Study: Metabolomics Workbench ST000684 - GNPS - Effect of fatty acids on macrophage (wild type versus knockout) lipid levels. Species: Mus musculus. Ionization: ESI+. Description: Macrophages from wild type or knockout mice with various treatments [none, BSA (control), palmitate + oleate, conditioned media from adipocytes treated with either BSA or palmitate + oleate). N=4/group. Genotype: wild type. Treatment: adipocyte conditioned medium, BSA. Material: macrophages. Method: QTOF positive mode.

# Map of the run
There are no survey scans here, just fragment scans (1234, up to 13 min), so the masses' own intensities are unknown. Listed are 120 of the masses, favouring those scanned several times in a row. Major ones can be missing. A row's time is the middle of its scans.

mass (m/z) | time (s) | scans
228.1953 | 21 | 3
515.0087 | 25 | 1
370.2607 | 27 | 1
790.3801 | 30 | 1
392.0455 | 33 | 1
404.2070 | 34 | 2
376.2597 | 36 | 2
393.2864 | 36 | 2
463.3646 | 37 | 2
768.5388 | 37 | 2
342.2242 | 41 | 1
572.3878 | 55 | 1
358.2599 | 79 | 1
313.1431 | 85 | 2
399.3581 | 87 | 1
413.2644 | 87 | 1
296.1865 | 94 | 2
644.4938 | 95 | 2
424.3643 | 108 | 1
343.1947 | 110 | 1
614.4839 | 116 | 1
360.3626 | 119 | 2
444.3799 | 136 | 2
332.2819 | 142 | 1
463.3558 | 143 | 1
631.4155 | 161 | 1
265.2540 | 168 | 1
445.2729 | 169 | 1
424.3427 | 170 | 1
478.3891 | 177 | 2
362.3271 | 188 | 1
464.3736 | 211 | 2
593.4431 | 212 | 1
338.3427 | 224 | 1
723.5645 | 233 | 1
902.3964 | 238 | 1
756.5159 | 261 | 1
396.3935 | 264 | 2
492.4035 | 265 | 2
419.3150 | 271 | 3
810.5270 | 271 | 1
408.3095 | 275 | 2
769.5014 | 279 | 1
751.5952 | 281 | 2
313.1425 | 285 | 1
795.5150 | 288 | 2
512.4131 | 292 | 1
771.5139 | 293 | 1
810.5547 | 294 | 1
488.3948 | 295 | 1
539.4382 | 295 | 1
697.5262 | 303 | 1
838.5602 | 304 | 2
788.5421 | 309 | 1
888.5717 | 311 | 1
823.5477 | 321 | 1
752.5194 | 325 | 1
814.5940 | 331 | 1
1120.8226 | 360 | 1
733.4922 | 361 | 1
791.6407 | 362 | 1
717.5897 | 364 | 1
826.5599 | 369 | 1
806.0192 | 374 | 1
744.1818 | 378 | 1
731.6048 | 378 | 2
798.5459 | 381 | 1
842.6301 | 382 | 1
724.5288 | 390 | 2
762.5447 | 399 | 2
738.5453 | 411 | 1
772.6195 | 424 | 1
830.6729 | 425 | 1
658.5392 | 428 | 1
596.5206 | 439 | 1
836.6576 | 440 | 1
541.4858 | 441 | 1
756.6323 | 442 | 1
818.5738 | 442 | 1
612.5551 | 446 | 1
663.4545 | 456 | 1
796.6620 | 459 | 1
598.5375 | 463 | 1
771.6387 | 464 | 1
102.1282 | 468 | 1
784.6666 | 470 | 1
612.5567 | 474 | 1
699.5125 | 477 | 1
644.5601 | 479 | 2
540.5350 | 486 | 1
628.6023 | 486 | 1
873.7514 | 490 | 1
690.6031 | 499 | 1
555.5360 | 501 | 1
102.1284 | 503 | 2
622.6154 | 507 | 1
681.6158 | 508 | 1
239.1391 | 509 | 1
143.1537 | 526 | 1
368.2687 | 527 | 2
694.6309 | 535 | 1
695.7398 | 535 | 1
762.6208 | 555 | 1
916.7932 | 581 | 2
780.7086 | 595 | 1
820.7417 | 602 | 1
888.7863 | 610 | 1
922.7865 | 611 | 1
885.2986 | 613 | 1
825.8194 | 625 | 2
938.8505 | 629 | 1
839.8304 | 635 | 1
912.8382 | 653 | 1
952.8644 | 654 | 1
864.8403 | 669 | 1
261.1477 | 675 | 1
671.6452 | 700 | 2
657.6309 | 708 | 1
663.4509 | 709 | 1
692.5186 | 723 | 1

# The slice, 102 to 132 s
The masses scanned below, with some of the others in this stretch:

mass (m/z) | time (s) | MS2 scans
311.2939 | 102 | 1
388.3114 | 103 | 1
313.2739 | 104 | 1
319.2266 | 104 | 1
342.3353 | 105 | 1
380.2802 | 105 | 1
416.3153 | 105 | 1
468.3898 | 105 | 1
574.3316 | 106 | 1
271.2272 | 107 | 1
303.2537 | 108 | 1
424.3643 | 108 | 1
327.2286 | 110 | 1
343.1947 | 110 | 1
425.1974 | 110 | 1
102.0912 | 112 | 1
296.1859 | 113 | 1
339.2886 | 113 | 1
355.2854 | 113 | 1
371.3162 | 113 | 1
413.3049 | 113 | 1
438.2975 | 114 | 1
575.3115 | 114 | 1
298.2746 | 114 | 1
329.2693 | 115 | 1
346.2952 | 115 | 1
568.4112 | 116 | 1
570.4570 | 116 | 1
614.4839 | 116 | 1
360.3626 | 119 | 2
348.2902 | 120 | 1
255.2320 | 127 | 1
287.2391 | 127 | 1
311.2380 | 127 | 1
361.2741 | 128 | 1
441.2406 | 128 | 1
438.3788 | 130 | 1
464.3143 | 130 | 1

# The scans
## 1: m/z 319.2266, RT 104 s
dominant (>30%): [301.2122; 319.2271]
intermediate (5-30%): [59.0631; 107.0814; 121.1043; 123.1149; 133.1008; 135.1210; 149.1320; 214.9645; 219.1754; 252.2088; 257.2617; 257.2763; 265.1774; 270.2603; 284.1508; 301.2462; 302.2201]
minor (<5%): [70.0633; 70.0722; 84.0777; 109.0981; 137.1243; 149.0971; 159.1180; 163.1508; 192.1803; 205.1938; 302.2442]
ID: Best ion formula, uncertain: C20H31O3+.

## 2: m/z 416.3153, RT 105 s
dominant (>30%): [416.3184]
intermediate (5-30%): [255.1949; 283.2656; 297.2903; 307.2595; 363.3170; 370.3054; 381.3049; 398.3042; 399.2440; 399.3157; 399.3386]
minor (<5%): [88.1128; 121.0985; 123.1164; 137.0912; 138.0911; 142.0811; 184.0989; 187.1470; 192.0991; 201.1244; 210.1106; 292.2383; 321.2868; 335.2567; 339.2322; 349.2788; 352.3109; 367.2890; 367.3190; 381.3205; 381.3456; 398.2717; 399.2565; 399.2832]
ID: Best ion formula, uncertain: C26H42NO3+.

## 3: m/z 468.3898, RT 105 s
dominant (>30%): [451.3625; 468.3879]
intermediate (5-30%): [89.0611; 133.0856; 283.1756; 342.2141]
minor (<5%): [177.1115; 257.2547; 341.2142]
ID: Tentatively Hexaethylene glycol monododecyl ether, CCCCCCCCCCCCOCCOCCOCCOCCOCCOCCO or a related isomer (C24H50O7, [M+NH4]+). Confidence 0.50.
Ranked candidates for C24H50O7 [M+NH4]+: Hexaethylene glycol monododecyl ether, CCCCCCCCCCCCOCCOCCOCCOCCOCCOCCO: 0.34 | CCCCCCCCCCC(C)OCCOCCOCCOCCOCCOCCO (in silico): 0.04 | CCCCCCCC(CCCC)OCCOCCOCCOCCOCCOCCO: 0.03 | other: 0.59
Assigned peaks: 283.1756 C12H27O7+ | 451.3625 C24H51O7+ | 468.3879 C24H54NO7+ (precursor)

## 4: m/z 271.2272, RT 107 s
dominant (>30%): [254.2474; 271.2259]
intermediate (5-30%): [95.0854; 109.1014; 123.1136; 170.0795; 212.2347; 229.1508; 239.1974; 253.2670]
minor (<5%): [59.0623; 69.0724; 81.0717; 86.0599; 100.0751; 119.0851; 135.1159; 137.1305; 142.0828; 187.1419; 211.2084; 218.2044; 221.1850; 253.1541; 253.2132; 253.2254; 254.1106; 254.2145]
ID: Best ion formula, uncertain: C16H31O3+.

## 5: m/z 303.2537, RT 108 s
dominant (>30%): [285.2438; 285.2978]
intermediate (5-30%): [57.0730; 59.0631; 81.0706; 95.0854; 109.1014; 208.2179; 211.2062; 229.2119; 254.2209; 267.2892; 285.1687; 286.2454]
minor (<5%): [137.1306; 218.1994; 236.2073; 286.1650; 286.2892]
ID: A weak lead: MG 14:0, C17H34O4, [M+H]+. Confidence 0.62.
Assigned peaks: 81.0706 C6H9+ | 95.0854 C7H11+ | 109.1014 C8H13+ | 211.2062 C14H27O+ | 285.2438 C17H33O3+

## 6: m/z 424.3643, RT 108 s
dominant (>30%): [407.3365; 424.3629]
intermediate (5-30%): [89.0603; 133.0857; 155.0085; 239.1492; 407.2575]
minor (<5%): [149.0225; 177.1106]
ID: Likely Laureth-5, CCCCCCCCCCCCOCCOCCOCCOCCOCCO or a close isomer (C22H46O6, [M+NH4]+). Confidence 0.77. Class: Organooxygen compounds.
Assigned peaks: 239.1492 C10H23O6+ | 407.3365 C22H47O6+ | 424.3629 C22H50NO6+ (precursor)

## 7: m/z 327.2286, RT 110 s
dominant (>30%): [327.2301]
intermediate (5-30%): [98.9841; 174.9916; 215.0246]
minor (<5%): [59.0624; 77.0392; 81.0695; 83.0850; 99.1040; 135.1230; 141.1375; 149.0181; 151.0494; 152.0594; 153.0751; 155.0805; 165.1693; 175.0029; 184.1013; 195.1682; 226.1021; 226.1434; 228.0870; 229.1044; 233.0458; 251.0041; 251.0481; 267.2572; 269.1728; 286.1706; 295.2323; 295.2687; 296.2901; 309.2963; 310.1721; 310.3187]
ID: Best ion formula, uncertain: C20H32NaO2+. This ion alone may not settle the call.

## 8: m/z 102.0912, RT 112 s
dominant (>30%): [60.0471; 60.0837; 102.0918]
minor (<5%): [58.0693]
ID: Best ion formula, uncertain: C5H12NO+.

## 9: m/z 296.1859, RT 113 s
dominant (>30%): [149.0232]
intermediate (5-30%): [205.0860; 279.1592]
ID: Likely Dibutyl phthalate, CCCCOC(=O)c1ccccc1C(=O)OCCCC or a close isomer (C16H22O4, [M+NH4]+). Confidence 0.90.
Ranked candidates for C16H22O4 [M+NH4]+: Dibutyl phthalate, CCCCOC(=O)c1ccccc1C(=O)OCCCC: 0.45 | Diisobutyl phthalate, CC(C)COC(=O)c1ccccc1C(=O)OCC(C)C: 0.03 | other: 0.52
Assigned peaks: 149.0232 C8H5O3+ | 279.1592 C16H23O4+

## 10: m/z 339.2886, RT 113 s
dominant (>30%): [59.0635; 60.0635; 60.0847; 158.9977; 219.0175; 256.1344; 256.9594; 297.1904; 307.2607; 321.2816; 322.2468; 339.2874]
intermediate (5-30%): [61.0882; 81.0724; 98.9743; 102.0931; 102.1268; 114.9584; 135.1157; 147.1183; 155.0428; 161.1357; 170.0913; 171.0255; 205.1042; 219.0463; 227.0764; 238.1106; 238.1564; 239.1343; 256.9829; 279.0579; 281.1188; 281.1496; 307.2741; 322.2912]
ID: Best ion formula, uncertain: C21H39O3+. This scan alone may not settle the call.

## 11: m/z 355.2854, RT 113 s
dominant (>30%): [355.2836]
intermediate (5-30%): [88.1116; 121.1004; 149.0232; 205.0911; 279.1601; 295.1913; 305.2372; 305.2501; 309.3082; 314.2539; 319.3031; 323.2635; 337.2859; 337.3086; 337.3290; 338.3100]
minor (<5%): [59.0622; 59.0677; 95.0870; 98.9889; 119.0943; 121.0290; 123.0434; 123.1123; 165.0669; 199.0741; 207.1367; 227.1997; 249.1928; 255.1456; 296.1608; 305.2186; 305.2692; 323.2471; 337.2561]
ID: Best ion formula, uncertain: C21H39O4+.

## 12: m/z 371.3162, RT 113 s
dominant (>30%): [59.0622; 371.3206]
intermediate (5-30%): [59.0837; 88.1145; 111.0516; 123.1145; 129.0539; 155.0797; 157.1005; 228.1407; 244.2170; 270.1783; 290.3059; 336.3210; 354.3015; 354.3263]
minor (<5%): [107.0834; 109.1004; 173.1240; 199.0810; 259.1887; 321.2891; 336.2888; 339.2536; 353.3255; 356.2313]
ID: Best ion formula, uncertain: C22H43O4+. The call may need more than this one scan.

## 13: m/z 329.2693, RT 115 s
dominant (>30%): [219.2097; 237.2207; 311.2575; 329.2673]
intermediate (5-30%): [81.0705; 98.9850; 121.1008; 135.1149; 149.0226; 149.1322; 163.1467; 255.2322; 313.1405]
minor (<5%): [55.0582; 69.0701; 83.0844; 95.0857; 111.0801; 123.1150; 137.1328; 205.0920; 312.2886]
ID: The ion is C19H37O4+. Confidence 1.00.
Assigned peaks: 69.0701 C5H9+ | 81.0705 C6H9+ | 83.0844 C6H11+ | 95.0857 C7H11+ | 111.0801 C7H11O+ | 121.1008 C9H13+ | 137.1328 C10H17+ | 149.1322 C11H17+ | 219.2097 C16H27+ | 237.2207 C16H29O+ | 255.2322 C16H31O2+ | 311.2575 C19H35O3+ | 329.2673 C19H37O4+ (precursor)

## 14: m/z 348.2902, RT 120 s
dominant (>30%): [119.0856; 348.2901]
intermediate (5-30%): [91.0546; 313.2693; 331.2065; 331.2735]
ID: The ion is C22H38NO2+. Confidence 1.00.
Assigned peaks: 91.0546 C7H7+ | 119.0856 C9H11+ | 348.2901 C22H38NO2+ (precursor)

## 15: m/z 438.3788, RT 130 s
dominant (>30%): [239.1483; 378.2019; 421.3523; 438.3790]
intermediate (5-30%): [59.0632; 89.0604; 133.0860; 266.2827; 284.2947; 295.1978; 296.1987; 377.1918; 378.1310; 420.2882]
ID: C23H52NO6+; most likely C23H48O6 as [M+NH4]+. No structure assigned. Confidence 0.98.
Assigned peaks: 239.1483 C10H23O6+ | 421.3523 C23H49O6+ | 438.3790 C23H52NO6+ (precursor)

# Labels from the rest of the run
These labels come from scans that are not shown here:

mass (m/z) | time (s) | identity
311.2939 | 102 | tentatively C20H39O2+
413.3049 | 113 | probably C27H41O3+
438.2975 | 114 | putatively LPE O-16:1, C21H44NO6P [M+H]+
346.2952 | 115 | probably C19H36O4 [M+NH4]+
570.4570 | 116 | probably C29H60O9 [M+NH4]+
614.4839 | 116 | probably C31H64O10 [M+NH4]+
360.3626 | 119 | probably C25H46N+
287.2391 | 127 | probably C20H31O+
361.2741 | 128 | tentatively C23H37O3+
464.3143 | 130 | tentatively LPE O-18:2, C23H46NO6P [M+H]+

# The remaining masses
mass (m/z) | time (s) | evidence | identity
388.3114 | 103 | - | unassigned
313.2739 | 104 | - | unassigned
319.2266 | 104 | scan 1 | tentatively C20H31O3+
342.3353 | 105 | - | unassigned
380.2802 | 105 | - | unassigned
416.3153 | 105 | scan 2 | tentatively C26H42NO3+
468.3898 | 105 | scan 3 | tentatively Hexaethylene glycol monododecyl ether or an isomer, C24H50O7 [M+NH4]+, usually a lab contaminant
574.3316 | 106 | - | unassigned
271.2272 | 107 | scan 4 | tentatively C16H31O3+
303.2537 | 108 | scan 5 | tentatively MG 14:0, C17H34O4 [M+H]+
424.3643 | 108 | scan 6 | likely Laureth-5 or an isomer, C22H46O6 [M+NH4]+, usually a lab contaminant
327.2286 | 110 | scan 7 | tentatively C20H32NaO2+
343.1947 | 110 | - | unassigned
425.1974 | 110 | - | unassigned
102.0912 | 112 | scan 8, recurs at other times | tentatively C5H12NO+ (perhaps background, or a peak's tail)
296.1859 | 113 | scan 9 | likely Dibutyl phthalate or an isomer, C16H22O4 [M+NH4]+, usually a lab contaminant
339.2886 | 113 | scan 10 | tentatively C21H39O3+
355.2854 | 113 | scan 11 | tentatively C21H39O4+
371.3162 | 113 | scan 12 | tentatively C22H43O4+
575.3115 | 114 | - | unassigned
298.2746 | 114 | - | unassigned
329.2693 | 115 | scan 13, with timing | probably [M+H]+ of the molecule that gives 346.2952 (C19H36O4)
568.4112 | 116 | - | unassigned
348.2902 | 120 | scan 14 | C22H38NO2+
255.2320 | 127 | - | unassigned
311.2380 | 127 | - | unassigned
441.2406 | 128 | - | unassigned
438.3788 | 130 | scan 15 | probably C23H48O6 [M+NH4]+

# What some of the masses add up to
- At 115 s, 2 masses probably come from one molecule, C19H36O4: 346.2952 [M+NH4]+ and 329.2693 [M+H]+.